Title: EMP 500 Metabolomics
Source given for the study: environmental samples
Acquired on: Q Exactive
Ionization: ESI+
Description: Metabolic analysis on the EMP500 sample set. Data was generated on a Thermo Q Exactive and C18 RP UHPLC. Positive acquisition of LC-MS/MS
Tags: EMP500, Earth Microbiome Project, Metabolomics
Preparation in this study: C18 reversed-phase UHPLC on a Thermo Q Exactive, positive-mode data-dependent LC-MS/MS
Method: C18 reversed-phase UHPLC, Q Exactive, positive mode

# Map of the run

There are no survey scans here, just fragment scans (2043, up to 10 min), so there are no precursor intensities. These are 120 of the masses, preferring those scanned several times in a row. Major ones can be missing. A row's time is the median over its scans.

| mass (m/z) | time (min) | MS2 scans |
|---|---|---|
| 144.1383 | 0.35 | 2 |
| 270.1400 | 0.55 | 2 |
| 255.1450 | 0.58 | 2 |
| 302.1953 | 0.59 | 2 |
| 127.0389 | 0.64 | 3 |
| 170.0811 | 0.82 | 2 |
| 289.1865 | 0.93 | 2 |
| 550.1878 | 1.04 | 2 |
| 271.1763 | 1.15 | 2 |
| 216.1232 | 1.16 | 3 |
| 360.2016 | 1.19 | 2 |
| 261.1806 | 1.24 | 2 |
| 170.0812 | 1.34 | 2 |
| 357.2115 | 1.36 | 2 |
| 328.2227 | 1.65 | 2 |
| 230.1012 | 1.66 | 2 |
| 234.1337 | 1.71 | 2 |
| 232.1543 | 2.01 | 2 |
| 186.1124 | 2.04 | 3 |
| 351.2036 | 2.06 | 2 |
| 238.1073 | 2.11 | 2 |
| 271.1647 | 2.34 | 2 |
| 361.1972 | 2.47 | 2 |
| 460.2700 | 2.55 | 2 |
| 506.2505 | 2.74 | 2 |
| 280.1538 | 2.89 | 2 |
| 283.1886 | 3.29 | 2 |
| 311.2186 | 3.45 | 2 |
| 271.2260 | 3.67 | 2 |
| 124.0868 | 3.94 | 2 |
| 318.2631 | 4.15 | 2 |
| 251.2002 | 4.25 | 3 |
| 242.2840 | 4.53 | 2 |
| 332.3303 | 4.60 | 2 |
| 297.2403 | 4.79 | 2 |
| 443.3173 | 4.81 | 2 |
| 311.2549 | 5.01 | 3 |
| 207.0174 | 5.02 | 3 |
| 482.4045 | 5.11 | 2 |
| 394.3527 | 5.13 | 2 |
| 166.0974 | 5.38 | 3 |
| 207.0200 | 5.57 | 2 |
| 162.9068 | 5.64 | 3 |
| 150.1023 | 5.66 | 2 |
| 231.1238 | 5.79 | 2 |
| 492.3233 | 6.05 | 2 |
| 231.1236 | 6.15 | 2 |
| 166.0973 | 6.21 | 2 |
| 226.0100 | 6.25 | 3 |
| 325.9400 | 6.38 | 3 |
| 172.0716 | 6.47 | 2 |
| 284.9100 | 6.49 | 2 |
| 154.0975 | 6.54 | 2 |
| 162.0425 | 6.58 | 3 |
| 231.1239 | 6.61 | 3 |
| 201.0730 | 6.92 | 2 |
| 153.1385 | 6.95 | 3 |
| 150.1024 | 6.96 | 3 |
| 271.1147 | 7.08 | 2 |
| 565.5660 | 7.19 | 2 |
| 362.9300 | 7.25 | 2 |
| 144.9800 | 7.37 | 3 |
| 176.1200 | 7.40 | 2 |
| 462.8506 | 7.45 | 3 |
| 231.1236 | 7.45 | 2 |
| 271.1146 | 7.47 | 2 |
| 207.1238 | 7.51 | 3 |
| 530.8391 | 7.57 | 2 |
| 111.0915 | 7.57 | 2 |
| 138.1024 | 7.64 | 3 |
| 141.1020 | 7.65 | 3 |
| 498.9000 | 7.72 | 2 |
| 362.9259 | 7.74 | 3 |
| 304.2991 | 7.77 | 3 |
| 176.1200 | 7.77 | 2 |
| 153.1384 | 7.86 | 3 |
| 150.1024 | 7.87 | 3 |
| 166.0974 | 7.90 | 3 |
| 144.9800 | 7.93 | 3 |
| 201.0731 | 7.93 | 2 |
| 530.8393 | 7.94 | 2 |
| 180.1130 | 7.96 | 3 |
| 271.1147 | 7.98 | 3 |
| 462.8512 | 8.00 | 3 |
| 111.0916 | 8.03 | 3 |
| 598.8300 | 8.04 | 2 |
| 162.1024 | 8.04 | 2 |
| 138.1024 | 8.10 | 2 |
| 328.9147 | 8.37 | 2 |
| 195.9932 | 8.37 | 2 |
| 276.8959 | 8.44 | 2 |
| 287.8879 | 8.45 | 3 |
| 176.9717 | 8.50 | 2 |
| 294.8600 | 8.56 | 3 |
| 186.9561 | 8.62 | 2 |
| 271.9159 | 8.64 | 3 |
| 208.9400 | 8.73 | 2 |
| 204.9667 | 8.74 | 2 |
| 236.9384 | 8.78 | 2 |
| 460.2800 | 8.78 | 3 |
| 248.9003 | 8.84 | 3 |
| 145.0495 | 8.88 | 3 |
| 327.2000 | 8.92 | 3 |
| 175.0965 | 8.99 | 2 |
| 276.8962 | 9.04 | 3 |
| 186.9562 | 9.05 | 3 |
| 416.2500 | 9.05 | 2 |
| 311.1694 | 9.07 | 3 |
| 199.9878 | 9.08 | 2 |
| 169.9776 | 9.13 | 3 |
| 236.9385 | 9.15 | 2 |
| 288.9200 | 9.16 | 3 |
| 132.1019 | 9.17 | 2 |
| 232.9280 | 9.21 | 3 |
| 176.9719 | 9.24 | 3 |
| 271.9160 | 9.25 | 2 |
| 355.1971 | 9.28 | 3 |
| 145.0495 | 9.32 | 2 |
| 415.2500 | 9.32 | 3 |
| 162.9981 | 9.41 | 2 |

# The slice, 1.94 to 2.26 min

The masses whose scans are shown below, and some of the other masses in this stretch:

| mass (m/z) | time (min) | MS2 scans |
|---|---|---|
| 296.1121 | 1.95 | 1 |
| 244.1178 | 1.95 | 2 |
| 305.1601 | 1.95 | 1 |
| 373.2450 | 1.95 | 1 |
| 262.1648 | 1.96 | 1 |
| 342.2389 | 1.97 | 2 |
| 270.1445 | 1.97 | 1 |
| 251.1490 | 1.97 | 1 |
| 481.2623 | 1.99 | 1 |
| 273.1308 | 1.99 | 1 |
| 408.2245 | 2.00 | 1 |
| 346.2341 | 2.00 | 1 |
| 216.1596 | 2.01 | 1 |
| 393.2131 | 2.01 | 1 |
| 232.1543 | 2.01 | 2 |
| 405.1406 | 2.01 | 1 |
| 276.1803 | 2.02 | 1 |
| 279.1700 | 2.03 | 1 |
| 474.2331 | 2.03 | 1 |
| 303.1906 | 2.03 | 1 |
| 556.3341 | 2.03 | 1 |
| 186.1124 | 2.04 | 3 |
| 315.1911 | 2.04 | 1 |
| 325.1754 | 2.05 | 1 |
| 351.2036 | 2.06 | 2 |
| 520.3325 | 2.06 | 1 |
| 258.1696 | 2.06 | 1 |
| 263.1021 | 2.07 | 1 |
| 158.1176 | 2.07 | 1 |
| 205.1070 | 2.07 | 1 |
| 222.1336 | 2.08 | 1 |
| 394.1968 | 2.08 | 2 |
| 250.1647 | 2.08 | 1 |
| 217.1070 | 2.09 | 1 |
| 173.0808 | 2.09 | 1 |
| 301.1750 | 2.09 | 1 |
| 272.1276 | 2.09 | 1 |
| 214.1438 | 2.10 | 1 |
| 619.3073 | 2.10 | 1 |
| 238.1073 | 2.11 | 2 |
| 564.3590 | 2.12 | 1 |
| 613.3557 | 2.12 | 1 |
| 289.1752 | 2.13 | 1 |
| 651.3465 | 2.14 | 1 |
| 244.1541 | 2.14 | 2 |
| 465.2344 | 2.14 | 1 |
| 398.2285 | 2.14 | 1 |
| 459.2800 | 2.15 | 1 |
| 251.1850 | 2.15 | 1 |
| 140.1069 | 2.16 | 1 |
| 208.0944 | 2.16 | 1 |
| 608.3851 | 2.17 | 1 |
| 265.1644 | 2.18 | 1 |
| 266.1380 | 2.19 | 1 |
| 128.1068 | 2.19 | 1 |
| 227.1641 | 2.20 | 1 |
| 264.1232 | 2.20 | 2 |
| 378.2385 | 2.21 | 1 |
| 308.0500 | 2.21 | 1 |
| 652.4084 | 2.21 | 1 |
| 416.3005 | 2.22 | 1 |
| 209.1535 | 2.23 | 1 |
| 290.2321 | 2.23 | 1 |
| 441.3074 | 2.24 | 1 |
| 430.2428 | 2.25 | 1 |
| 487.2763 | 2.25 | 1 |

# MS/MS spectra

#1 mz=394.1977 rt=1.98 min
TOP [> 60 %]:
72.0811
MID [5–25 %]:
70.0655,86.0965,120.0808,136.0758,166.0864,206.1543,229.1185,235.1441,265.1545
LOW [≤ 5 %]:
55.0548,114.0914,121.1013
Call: Ion C19H28N3O6+, likely [M+H]+ of C19H27N3O6; structure open. (p = 0.95).
Possible structures for C19H27N3O6 [M+H]+ (probability): Glu-Val-Phe, CC(C)C(NC(=O)C(N)CCC(=O)O)C(=O)NC(Cc1ccccc1)C(=O)O: 0.10; CC(C)C(NC(=O)CCC(N)C(=O)O)C(=O)NC(Cc1ccccc1)C(=O)O (in silico): 0.10; Val-Phe-Glu, CC(C)C(N)C(=O)NC(Cc1ccccc1)C(=O)NC(CCC(=O)O)C(=O)O: 0.04; Val-Glu-Phe, CC(C)C(N)C(=O)NC(CCC(=O)O)C(=O)NC(Cc1ccccc1)C(=O)O: 0.04; not listed: 0.72
Fragment ions: 70.0655 = C4H8N+; 72.0811 = C4H10N+; 86.0965 = C5H12N+; 120.0808 = C8H10N+; 121.1013 = C9H13+; 136.0758 = C8H10NO+; 166.0864 = C9H12NO2+; 206.1543 = C13H20NO+; 229.1185 = C10H17N2O4+; 235.1441 = C13H19N2O2+; 265.1545 = C14H21N2O3+

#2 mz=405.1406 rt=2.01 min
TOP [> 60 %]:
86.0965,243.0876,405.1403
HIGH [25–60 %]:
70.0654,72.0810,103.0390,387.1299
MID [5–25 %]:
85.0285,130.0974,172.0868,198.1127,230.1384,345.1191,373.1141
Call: Ion C18H21N4O7+, likely [M+H]+ of C18H20N4O7; structure open. (p = 0.97). Class: Pteridines and derivatives.
Possible structures for C18H20N4O7 [M+H]+ (probability): Cc1cc2nc3c(=O)[nH]c(=O)nc-3n(CC(O)C(O)C(O)C(O)C=O)c2cc1C: 0.26; COC(=O)C(O)C(O)C(O)Cn1c2nc(=O)[nH]c(=O)c-2nc2cc(C)c(C)cc21 (in silico): 0.03; not listed: 0.71
Fragment ions: 70.0654 = C4H8N+; 72.0810 = C4H10N+; 85.0285 = C4H5O2+; 86.0965 = C5H12N+; 103.0390 = C4H7O3+; 130.0974 = C5H12N3O+; 172.0868 = C10H10N3+; 198.1127 = C10H16NO3+; 243.0876 = C12H11N4O2+; 345.1191 = C16H17N4O5+ loss of C2H4O2; 373.1141 = C17H17N4O6+ loss of CH4O; 387.1299 = C18H19N4O6+ loss of H2O; 405.1403 = C18H21N4O7+ (precursor)

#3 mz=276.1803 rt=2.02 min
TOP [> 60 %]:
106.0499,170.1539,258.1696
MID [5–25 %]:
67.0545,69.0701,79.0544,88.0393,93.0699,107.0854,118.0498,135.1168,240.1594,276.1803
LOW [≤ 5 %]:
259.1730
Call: Ion C13H26NO5+, likely [M+H]+ of C13H25NO5; structure open. (p = 0.98).
Fragment ions: 67.0545 = C5H7+; 69.0701 = C5H9+; 79.0544 = C6H7+; 88.0393 = C3H6NO2+; 93.0699 = C7H9+; 106.0499 = C3H8NO3+; 107.0854 = C8H11+; 118.0498 = C4H8NO3+; 135.1168 = C10H15+; 170.1539 = C10H20NO+; 240.1594 = C13H22NO3+ loss of 2 H2O; 258.1696 = C13H24NO4+ loss of H2O; 276.1803 = C13H26NO5+ (precursor)

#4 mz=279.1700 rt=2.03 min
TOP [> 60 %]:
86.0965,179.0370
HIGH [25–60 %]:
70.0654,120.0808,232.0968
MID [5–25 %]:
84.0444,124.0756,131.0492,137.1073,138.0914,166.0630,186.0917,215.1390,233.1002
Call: The ion is C15H23N2O3+. (p = 0.97). Class: Carboxylic acids and derivatives. This scan alone may not settle the call.
Fragment ions: 70.0654 = C4H8N+; 84.0444 = C4H6NO+; 86.0965 = C5H12N+; 120.0808 = C8H10N+; 124.0756 = C7H10NO+; 131.0492 = C9H7O+; 137.1073 = C8H13N2+; 138.0914 = C8H12NO+; 186.0917 = C12H12NO+; 215.1390 = C10H19N2O3+ loss of C5H4

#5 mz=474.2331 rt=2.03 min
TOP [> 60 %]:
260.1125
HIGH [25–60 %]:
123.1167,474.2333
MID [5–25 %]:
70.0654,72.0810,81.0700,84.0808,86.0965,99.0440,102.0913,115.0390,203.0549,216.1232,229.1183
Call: Best ion formula, uncertain: C22H36NO10+. (p = 0.70).
Fragment ions: 70.0654 = C4H8N+; 72.0810 = C4H10N+; 81.0700 = C6H9+; 84.0808 = C5H10N+; 86.0965 = C5H12N+; 99.0440 = C5H7O2+; 102.0913 = C5H12NO+; 115.0390 = C5H7O3+; 123.1167 = C9H15+; 203.0549 = C8H11O6+; 216.1232 = C10H18NO4+; 260.1125 = C11H18NO6+; 474.2333 = C22H36NO10+ (precursor)

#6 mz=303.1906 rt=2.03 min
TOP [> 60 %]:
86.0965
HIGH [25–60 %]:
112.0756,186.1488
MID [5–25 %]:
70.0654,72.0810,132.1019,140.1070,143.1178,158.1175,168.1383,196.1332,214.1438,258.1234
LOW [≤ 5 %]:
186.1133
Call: Ion C14H27N2O5+, likely [M+H]+ of C14H26N2O5; structure open. (p = 0.98). Class: Carboxylic acids and derivatives.
Fragment ions: 70.0654 = C4H8N+; 72.0810 = C4H10N+; 86.0965 = C5H12N+; 112.0756 = C6H10NO+; 132.1019 = C6H14NO2+; 140.1070 = C8H14NO+; 143.1178 = C7H15N2O+; 158.1175 = C8H16NO2+; 168.1383 = C10H18NO+; 186.1133 = C9H16NO3+; 186.1488 = C10H20NO2+; 196.1332 = C11H18NO2+; 214.1438 = C11H20NO3+ loss of C3H7NO2

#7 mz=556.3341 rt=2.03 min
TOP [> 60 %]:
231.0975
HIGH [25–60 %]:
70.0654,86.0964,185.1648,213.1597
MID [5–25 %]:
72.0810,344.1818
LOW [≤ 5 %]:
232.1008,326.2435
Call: Ion C26H46N5O8+, likely [M+H]+ of C26H45N5O8; structure open. (p = 0.96). Class: Polypeptides.
Fragment ions: 70.0654 = C4H8N+; 72.0810 = C4H10N+; 86.0964 = C5H12N+; 185.1648 = C10H21N2O+; 213.1597 = C11H21N2O2+; 231.0975 = C9H15N2O5+; 344.1818 = C15H26N3O6+

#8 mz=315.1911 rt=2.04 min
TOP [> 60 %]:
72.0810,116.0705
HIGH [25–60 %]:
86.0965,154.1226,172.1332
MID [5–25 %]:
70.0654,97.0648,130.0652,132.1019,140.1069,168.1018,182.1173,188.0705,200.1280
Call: Ion C15H27N2O5+, likely [M+H]+ of C15H26N2O5; structure open. (p = 0.95).
Fragment ions: 70.0654 = C4H8N+; 72.0810 = C4H10N+; 86.0965 = C5H12N+; 97.0648 = C6H9O+; 116.0705 = C5H10NO2+; 130.0652 = C9H8N+; 132.1019 = C6H14NO2+; 140.1069 = C8H14NO+; 154.1226 = C9H16NO+; 168.1018 = C9H14NO2+; 172.1332 = C9H18NO2+; 182.1173 = C10H16NO2+; 200.1280 = C10H18NO3+

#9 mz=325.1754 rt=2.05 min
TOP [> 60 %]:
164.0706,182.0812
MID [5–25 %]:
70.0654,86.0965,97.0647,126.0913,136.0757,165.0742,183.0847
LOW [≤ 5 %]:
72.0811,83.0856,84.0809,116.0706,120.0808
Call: Best ion formula, uncertain: C16H25N2O5+. This ion alone may not settle the call. (p = 0.61).
Fragment ions: 70.0654 = C4H8N+; 86.0965 = C5H12N+; 97.0647 = C6H9O+; 120.0808 = C8H10N+; 126.0913 = C7H12NO+; 136.0757 = C8H10NO+; 164.0706 = C9H10NO2+; 182.0812 = C9H12NO3+

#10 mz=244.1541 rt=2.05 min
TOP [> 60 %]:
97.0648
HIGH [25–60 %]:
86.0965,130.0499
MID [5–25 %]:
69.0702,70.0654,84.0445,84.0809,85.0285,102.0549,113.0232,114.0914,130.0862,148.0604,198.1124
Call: The ion is C12H22NO4+. (p = 1.00). Class: Carboxylic acids and derivatives.
Fragment ions: 69.0702 = C5H9+; 70.0654 = C4H8N+; 84.0445 = C4H6NO+; 84.0809 = C5H10N+; 85.0285 = C4H5O2+; 86.0965 = C5H12N+; 97.0648 = C6H9O+; 102.0549 = C4H8NO2+; 113.0232 = C5H5O3+; 114.0914 = C6H12NO+; 130.0499 = C5H8NO3+; 130.0862 = C6H12NO2+; 148.0604 = C5H10NO4+ loss of C7H12; 198.1124 = C10H16NO3+ loss of C2H6O

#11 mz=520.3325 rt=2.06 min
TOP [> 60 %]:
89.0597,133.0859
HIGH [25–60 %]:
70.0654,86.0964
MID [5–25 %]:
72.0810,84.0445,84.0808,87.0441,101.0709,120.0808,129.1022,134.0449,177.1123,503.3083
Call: Best ion formula, uncertain: C22H50NO12+. (p = 0.81). Class: Organooxygen compounds.
Fragment ions: 87.0441 = C4H7O2+; 89.0597 = C4H9O2+; 133.0859 = C6H13O3+; 177.1123 = C8H17O4+; 503.3083 = C22H47O12+ loss of NH3

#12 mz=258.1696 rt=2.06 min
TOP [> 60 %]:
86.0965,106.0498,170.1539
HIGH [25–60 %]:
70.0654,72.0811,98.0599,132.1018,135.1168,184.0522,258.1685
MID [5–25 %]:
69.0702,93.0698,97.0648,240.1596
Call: Comes out with scan 3, and together they fit one molecule, C13H25NO5, as [M+H]+ there and [M+H-H2O]+ here. The ion is then C13H24NO4+.
Fragment ions: 69.0702 = C5H9+; 70.0654 = C4H8N+; 72.0811 = C4H10N+; 86.0965 = C5H12N+; 93.0698 = C7H9+; 97.0648 = C6H9O+; 98.0599 = C5H8NO+; 106.0498 = C3H8NO3+; 132.1018 = C6H14NO2+; 135.1168 = C10H15+; 170.1539 = C10H20NO+ loss of C3H4O3; 240.1596 = C13H22NO3+ loss of H2O; 258.1685 = C13H24NO4+ (precursor)

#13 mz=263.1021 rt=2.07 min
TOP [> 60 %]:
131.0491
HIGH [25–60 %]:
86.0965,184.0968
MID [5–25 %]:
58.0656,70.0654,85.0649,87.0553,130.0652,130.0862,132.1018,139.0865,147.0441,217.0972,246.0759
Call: Ion C13H15N2O4+, likely [M+H]+ of C13H14N2O4; structure open. (p = 0.97).
Possible structures for C13H14N2O4 [M+H]+ (probability): NC(=O)CC(NC(=O)C=Cc1ccccc1)C(=O)O (in silico): 0.12; not listed: 0.88
Fragment ions: 58.0656 = C3H8N+; 70.0654 = C4H8N+; 85.0649 = C5H9O+; 87.0553 = C3H7N2O+; 130.0652 = C9H8N+; 131.0491 = C9H7O+; 139.0865 = C7H11N2O+; 147.0441 = C9H7O2+; 217.0972 = C12H13N2O2+ loss of CH2O2; 246.0759 = C13H12NO4+ loss of NH3

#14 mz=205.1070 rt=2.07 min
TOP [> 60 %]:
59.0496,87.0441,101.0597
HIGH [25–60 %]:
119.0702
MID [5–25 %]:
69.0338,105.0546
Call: Ion C9H17O5+, likely [M+H]+ of C9H16O5; structure open. (p = 0.98).
Possible structures for C9H16O5 [M+H]+ (probability): [(2R)-4-methoxy-4-oxobutan-2-yl] (3R)-3-hydroxybutanoate, COC(=O)CC(C)OC(=O)CC(C)O (in silico): 0.11; not listed: 0.89
Fragment ions: 59.0496 = C3H7O+; 69.0338 = C4H5O+; 87.0441 = C4H7O2+; 101.0597 = C5H9O2+; 105.0546 = C4H9O3+; 119.0702 = C5H11O3+ loss of C4H6O2

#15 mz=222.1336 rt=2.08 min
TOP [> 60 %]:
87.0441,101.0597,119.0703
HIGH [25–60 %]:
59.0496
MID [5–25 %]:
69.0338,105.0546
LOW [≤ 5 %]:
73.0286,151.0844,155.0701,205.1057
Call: Appears at about the same time as scan 14, and the two masses fit one molecule, C9H16O5, as [M+H]+ there and [M+NH4]+ here. The ion is then C9H20NO5+.
Possible structures for C9H16O5 [M+NH4]+ (probability): [(2R)-4-methoxy-4-oxobutan-2-yl] (3R)-3-hydroxybutanoate, COC(=O)CC(C)OC(=O)CC(C)O (in silico): 0.15; not listed: 0.85
Fragment ions: 59.0496 = C3H7O+; 69.0338 = C4H5O+; 73.0286 = C3H5O2+; 87.0441 = C4H7O2+; 101.0597 = C5H9O2+; 105.0546 = C4H9O3+; 119.0703 = C5H11O3+

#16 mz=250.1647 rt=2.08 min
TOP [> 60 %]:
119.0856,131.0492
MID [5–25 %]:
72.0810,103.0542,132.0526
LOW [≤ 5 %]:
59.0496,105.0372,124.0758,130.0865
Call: A weak lead: MG 8:1;O, C11H20O5, [M+NH4]+. This scan alone may not settle the call. (p = 0.61).
Fragment ions: 103.0542 = C8H7+; 119.0856 = C9H11+; 131.0492 = C9H7O+

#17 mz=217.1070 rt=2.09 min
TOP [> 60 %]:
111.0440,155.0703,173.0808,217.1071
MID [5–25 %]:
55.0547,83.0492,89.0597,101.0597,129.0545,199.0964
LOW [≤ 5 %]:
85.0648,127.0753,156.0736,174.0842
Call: Tentatively Lactone G (AA-DEG), O=C1CCCCC(=O)OCCOCCO1 (C10H16O5, [M+H]+). (p = 0.63).
Possible structures for C10H16O5 [M+H]+ (probability): Lactone G (AA-DEG), O=C1CCCCC(=O)OCCOCCO1: 0.63; not listed: 0.37
Fragment ions: 55.0547 = C4H7+; 83.0492 = C5H7O+; 89.0597 = C4H9O2+; 101.0597 = C5H9O2+; 111.0440 = C6H7O2+; 127.0753 = C7H11O2+ loss of C3H6O3; 129.0545 = C6H9O3+ loss of C4H8O2; 155.0703 = C8H11O3+ loss of C2H6O2; 173.0808 = C8H13O4+ loss of C2H4O; 199.0964 = C10H15O4+ loss of H2O; 217.1071 = C10H17O5+ (precursor)

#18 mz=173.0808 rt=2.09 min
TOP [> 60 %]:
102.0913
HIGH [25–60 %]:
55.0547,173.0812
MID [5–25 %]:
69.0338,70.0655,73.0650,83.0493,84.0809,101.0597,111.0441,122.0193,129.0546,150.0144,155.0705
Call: Neutral losses: H2O to 155.0705. By mass alone: 155.0705 C8H11O3+, 111.0441 C6H7O2+, 101.0597 C5H9O2+, 83.0493 C5H7O+, 73.0650 C4H9O+, 70.0655 C4H8N+, 69.0338 C4H5O+, 55.0547 C4H7+. No formula scored well. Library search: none.

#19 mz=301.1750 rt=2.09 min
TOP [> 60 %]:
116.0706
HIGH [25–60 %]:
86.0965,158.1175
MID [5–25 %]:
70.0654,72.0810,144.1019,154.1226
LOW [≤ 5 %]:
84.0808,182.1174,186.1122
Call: Ion C14H25N2O5+, likely [M+H]+ of C14H24N2O5; structure open. (p = 0.97). Class: Carboxylic acids and derivatives.
Possible structures for C14H24N2O5 [M+H]+ (probability): CCC(C)C(NC(=O)C(C)O)C(=O)N1CCCC1C(=O)O (in silico): 0.14; not listed: 0.86
Fragment ions: 70.0654 = C4H8N+; 72.0810 = C4H10N+; 84.0808 = C5H10N+; 86.0965 = C5H12N+; 116.0706 = C5H10NO2+; 144.1019 = C7H14NO2+; 154.1226 = C9H16NO+; 158.1175 = C8H16NO2+

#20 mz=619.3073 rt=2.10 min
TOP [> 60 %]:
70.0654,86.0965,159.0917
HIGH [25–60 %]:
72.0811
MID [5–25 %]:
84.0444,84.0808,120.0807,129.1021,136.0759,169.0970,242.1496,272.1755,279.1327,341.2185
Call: Best ion formula, uncertain: C28H47N2O13+. This ion alone may not settle the call. (p = 0.73).
Fragment ions: 70.0654 = C4H8N+; 72.0811 = C4H10N+; 84.0444 = C4H6NO+; 84.0808 = C5H10N+; 86.0965 = C5H12N+; 120.0807 = C8H10N+; 129.1021 = C6H13N2O+; 136.0759 = C8H10NO+; 159.0917 = C10H11N2+; 169.0970 = C8H13N2O2+; 279.1327 = C14H19N2O4+; 341.2185 = C15H33O8+

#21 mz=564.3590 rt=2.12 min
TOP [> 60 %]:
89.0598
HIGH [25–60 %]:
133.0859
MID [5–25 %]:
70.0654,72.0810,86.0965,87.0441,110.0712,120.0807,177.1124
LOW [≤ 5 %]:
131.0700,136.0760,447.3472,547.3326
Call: The ion is C24H54NO13+. (p = 1.00). Class: Organooxygen compounds.
Fragment ions: 87.0441 = C4H7O2+; 89.0598 = C4H9O2+; 131.0700 = C6H11O3+; 133.0859 = C6H13O3+; 177.1124 = C8H17O4+

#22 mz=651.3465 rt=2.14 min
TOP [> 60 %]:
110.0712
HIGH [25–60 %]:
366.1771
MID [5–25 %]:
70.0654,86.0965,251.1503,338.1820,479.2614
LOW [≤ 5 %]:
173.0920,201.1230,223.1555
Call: By mass alone: 110.0712 C5H8N3+, 86.0965 C5H12N+, 70.0654 C4H8N+. Commonly read as 110.0712 (histidine immonium), though other structures fit. No formula scored well. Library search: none.

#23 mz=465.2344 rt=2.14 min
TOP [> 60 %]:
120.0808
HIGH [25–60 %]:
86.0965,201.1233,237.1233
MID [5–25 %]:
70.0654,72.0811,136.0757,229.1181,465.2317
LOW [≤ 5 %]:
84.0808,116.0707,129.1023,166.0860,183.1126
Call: The ion is C22H33N4O7+. This scan alone may not settle the call. (p = 0.95).
Fragment ions: 70.0654 = C4H8N+; 72.0811 = C4H10N+; 86.0965 = C5H12N+; 120.0808 = C8H10N+; 129.1023 = C6H13N2O+; 136.0757 = C8H10NO+; 183.1126 = C9H15N2O2+; 201.1233 = C9H17N2O3+; 229.1181 = C10H17N2O4+; 237.1233 = C12H17N2O3+; 465.2317 = C22H33N4O7+ (precursor)

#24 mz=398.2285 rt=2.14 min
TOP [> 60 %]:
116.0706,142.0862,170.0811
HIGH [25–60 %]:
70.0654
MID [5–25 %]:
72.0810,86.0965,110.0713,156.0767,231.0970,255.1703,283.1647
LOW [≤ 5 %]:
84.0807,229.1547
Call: Ion C19H32N3O6+, likely [M+H]+ of C19H31N3O6; structure open. (p = 0.85).
Possible structures for C19H31N3O6 [M+H]+ (probability): CCC(C)C(NC(=O)C1OC1C(=O)NCC(C)C)C(=O)N1CCCC1C(=O)O: 0.19; CC(C)CC(NC(=O)C1CCCN1C(=O)C(C)O)C(=O)N1CCCC1C(=O)O (in silico): 0.11; CC(C)CNC(=O)C1OC1C(=O)NC(CC(C)C)C(=O)N1CCCC1C(=O)O: 0.09; not listed: 0.61
Fragment ions: 70.0654 = C4H8N+; 72.0810 = C4H10N+; 86.0965 = C5H12N+; 110.0713 = C5H8N3+; 116.0706 = C5H10NO2+; 142.0862 = C7H12NO2+; 156.0767 = C6H10N3O2+; 170.0811 = C8H12NO3+; 229.1547 = C11H21N2O3+; 231.0970 = C9H15N2O5+; 255.1703 = C13H23N2O3+; 283.1647 = C14H23N2O4+

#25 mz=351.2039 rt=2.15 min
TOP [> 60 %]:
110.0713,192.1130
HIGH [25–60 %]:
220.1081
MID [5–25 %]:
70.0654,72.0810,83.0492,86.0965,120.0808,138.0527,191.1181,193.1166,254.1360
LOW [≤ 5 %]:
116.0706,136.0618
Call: Best ion formula, uncertain: C17H27N4O4+. This scan alone may not settle the call. (p = 0.69).
Fragment ions: 70.0654 = C4H8N+; 72.0810 = C4H10N+; 83.0492 = C5H7O+; 86.0965 = C5H12N+; 110.0713 = C5H8N3+; 116.0706 = C5H10NO2+; 120.0808 = C8H10N+; 191.1181 = C11H15N2O+; 192.1130 = C10H14N3O+; 220.1081 = C11H14N3O2+

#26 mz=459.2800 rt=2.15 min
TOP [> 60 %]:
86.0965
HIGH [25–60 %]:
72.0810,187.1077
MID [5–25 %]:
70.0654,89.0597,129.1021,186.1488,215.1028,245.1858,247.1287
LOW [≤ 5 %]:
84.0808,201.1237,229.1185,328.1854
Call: [M+H]+ of C21H38N4O7; a weak lead is CCC(C)C(N)C(=O)NC(CC(C)C)C(=O)NC(CC(=O)O)C(=O)NC(C(=O)O)C(C)C or something close to it. (p = 0.52). Class: Polypeptides.
Fragment ions: 70.0654 = C4H8N+; 72.0810 = C4H10N+; 84.0808 = C5H10N+; 86.0965 = C5H12N+; 89.0597 = C4H9O2+; 129.1021 = C6H13N2O+; 186.1488 = C10H20NO2+; 187.1077 = C8H15N2O3+; 201.1237 = C9H17N2O3+; 215.1028 = C9H15N2O4+; 229.1185 = C10H17N2O4+; 245.1858 = C12H25N2O3+; 247.1287 = C10H19N2O5+; 328.1854 = C15H26N3O5+

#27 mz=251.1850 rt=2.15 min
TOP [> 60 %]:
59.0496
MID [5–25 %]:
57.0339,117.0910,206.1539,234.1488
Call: Tentatively Tetrapropylene glycol, CC(O)COC(C)COC(C)COC(C)CO (C12H26O5, [M+H]+). (p = 0.51). Class: Organooxygen compounds.
Possible structures for C12H26O5 [M+H]+ (probability): Tetrapropylene glycol, CC(O)COC(C)COC(C)COC(C)CO: 0.51; CC(O)COCC(C)OC(C)COCC(C)O: 0.07; 1-[2-[2-(2-hydroxypropoxy)propoxy]propoxy]propan-2-ol, CC(O)COCC(C)OCC(C)OCC(C)O: 0.06; 3-[3-[3-(3-hydroxypropoxy)propoxy]propoxy]propan-1-ol, OCCCOCCCOCCCOCCCO: 0.04; not listed: 0.32
Fragment ions: 57.0339 = C3H5O+; 59.0496 = C3H7O+; 117.0910 = C6H13O2+

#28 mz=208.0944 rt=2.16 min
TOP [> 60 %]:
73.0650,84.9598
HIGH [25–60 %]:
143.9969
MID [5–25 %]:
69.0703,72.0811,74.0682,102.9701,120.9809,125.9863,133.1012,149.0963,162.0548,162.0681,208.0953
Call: The ion is C9H15NNaO3+. This ion alone may not settle the call. Much of the strong signal is not assigned to this ion.

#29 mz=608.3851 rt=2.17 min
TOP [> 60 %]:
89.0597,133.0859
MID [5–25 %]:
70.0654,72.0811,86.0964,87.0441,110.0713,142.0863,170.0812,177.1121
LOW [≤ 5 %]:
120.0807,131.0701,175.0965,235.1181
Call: C26H54O14, seen as [M+NH4]+; assigned to HO-PEG13-OH, OCCOCCOCCOCCOCCOCCOCCOCCOCCOCCOCCOCCOCCO. (p = 0.93). Class: Organooxygen compounds.
Possible structures for C26H54O14 [M+NH4]+ (probability): HO-PEG13-OH, OCCOCCOCCOCCOCCOCCOCCOCCOCCOCCOCCOCCOCCO: 0.93; not listed: 0.07
Fragment ions: 87.0441 = C4H7O2+; 89.0597 = C4H9O2+ (piece *CCOCCO); 131.0701 = C6H11O3+; 133.0859 = C6H13O3+ (piece *CCOCCOCCO); 170.0812 = C8H12NO3+; 177.1121 = C8H17O4+ (piece *CCOCCOCCOCCO)

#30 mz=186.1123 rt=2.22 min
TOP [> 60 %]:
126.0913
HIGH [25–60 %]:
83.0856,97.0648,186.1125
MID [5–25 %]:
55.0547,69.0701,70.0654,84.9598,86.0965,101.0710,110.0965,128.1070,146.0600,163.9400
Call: Ion C9H16NO3+, likely [M+H]+ of C9H15NO3; structure open. (p = 0.84).
Fragment ions: 55.0547 = C4H7+; 69.0701 = C5H9+; 70.0654 = C4H8N+; 83.0856 = C6H11+; 86.0965 = C5H12N+; 97.0648 = C6H9O+ loss of C3H7NO2; 110.0965 = C7H12N+ loss of C2H4O3; 126.0913 = C7H12NO+ loss of C2H4O2; 128.1070 = C7H14NO+ loss of C2H2O2; 186.1125 = C9H16NO3+ (precursor)

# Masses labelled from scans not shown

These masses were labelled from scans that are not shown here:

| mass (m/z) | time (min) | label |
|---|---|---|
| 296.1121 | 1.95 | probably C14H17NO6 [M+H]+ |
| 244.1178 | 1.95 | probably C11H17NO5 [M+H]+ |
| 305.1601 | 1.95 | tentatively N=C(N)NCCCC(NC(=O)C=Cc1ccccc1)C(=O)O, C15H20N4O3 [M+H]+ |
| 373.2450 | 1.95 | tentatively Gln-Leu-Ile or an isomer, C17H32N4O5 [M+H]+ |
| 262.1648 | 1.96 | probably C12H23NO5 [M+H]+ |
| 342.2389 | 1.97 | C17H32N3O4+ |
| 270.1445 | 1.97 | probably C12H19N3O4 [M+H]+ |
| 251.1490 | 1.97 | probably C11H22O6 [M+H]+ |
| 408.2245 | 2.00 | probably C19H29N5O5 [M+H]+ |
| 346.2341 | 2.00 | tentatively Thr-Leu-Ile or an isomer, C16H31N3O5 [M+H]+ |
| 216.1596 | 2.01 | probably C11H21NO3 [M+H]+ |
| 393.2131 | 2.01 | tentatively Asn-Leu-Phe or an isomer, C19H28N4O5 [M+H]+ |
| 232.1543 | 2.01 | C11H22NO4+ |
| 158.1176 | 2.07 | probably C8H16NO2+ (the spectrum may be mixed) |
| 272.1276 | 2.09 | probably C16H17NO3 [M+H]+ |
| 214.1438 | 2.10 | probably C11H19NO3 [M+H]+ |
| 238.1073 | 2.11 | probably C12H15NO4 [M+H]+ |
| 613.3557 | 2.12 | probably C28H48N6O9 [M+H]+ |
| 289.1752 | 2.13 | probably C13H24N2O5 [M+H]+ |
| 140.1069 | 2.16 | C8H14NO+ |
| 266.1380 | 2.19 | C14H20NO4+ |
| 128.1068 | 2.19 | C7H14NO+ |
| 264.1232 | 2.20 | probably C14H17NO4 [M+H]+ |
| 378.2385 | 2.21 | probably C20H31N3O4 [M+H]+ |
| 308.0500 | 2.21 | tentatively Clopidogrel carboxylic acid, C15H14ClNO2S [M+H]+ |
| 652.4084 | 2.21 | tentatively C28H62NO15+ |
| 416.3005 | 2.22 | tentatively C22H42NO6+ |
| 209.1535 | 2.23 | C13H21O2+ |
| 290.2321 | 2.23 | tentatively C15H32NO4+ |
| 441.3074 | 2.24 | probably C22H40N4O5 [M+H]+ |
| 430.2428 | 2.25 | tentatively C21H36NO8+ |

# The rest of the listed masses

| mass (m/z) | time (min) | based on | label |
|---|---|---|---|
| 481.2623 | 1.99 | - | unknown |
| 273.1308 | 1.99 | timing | probably [M+Na]+ of the molecule that gives 251.1490 (C11H22O6) |
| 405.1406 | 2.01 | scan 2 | probably C18H20N4O7 [M+H]+ |
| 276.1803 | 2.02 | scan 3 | probably C13H25NO5 [M+H]+ |
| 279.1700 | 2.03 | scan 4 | probably C15H23N2O3+ |
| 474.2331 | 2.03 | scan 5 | tentatively C22H36NO10+ |
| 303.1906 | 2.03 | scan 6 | probably C14H26N2O5 [M+H]+ |
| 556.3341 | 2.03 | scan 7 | probably C26H45N5O8 [M+H]+ |
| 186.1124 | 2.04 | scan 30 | probably C9H15NO3 [M+H]+ |
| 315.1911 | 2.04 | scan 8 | probably C15H26N2O5 [M+H]+ |
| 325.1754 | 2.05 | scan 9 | tentatively C16H25N2O5+ |
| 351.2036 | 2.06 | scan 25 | tentatively C17H27N4O4+ |
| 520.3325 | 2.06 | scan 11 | tentatively C22H50NO12+ |
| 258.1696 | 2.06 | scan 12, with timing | probably [M+H-H2O]+ of the molecule that gives 276.1803 (C13H25NO5) |
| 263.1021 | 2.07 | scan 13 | probably C13H14N2O4 [M+H]+ |
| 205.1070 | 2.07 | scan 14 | probably C9H16O5 [M+H]+ |
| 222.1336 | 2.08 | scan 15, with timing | probably [M+NH4]+ of the molecule that gives 205.1070 (C9H16O5) |
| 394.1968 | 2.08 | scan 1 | probably C19H27N3O6 [M+H]+ |
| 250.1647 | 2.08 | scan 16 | tentatively MG 8:1;O, C11H20O5 [M+NH4]+ |
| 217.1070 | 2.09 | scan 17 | tentatively Lactone G (AA-DEG), C10H16O5 [M+H]+, usually a lab contaminant |
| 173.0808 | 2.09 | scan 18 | unknown |
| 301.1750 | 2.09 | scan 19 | probably C14H24N2O5 [M+H]+ |
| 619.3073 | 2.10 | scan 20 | tentatively C28H47N2O13+ |
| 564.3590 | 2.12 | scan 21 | C24H54NO13+ |
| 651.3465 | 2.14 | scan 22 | unknown |
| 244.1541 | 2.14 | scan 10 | C12H22NO4+ |
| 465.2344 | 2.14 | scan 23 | probably C22H33N4O7+ |
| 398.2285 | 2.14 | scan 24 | probably C19H31N3O6 [M+H]+ |
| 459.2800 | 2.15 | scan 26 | tentatively CCC(C)C(N)C(=O)NC(CC(C)C)C(=O)NC(CC(=O)O)C(=O)NC(C(=O)O)C(C)C or an isomer, C21H38N4O7 [M+H]+ |
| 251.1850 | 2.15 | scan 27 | tentatively Tetrapropylene glycol, C12H26O5 [M+H]+, usually a lab contaminant |
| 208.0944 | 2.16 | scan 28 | probably C9H15NNaO3+ (the spectrum may be mixed) |
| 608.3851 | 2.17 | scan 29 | HO-PEG13-OH, C26H54O14 [M+NH4]+, usually a lab contaminant |
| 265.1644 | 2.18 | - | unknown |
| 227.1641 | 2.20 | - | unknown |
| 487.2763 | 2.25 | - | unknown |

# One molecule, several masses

- At 1.97 min, 2 masses probably come from one molecule, C11H22O6: 251.1490 [M+H]+ and 273.1308 [M+Na]+.
- At 2.02 min, 2 masses probably come from one molecule, C13H25NO5: 276.1803 [M+H]+ and 258.1696 [M+H-H2O]+.
- At 2.07 min, 2 masses probably come from one molecule, C9H16O5: 205.1070 [M+H]+ and 222.1336 [M+NH4]+.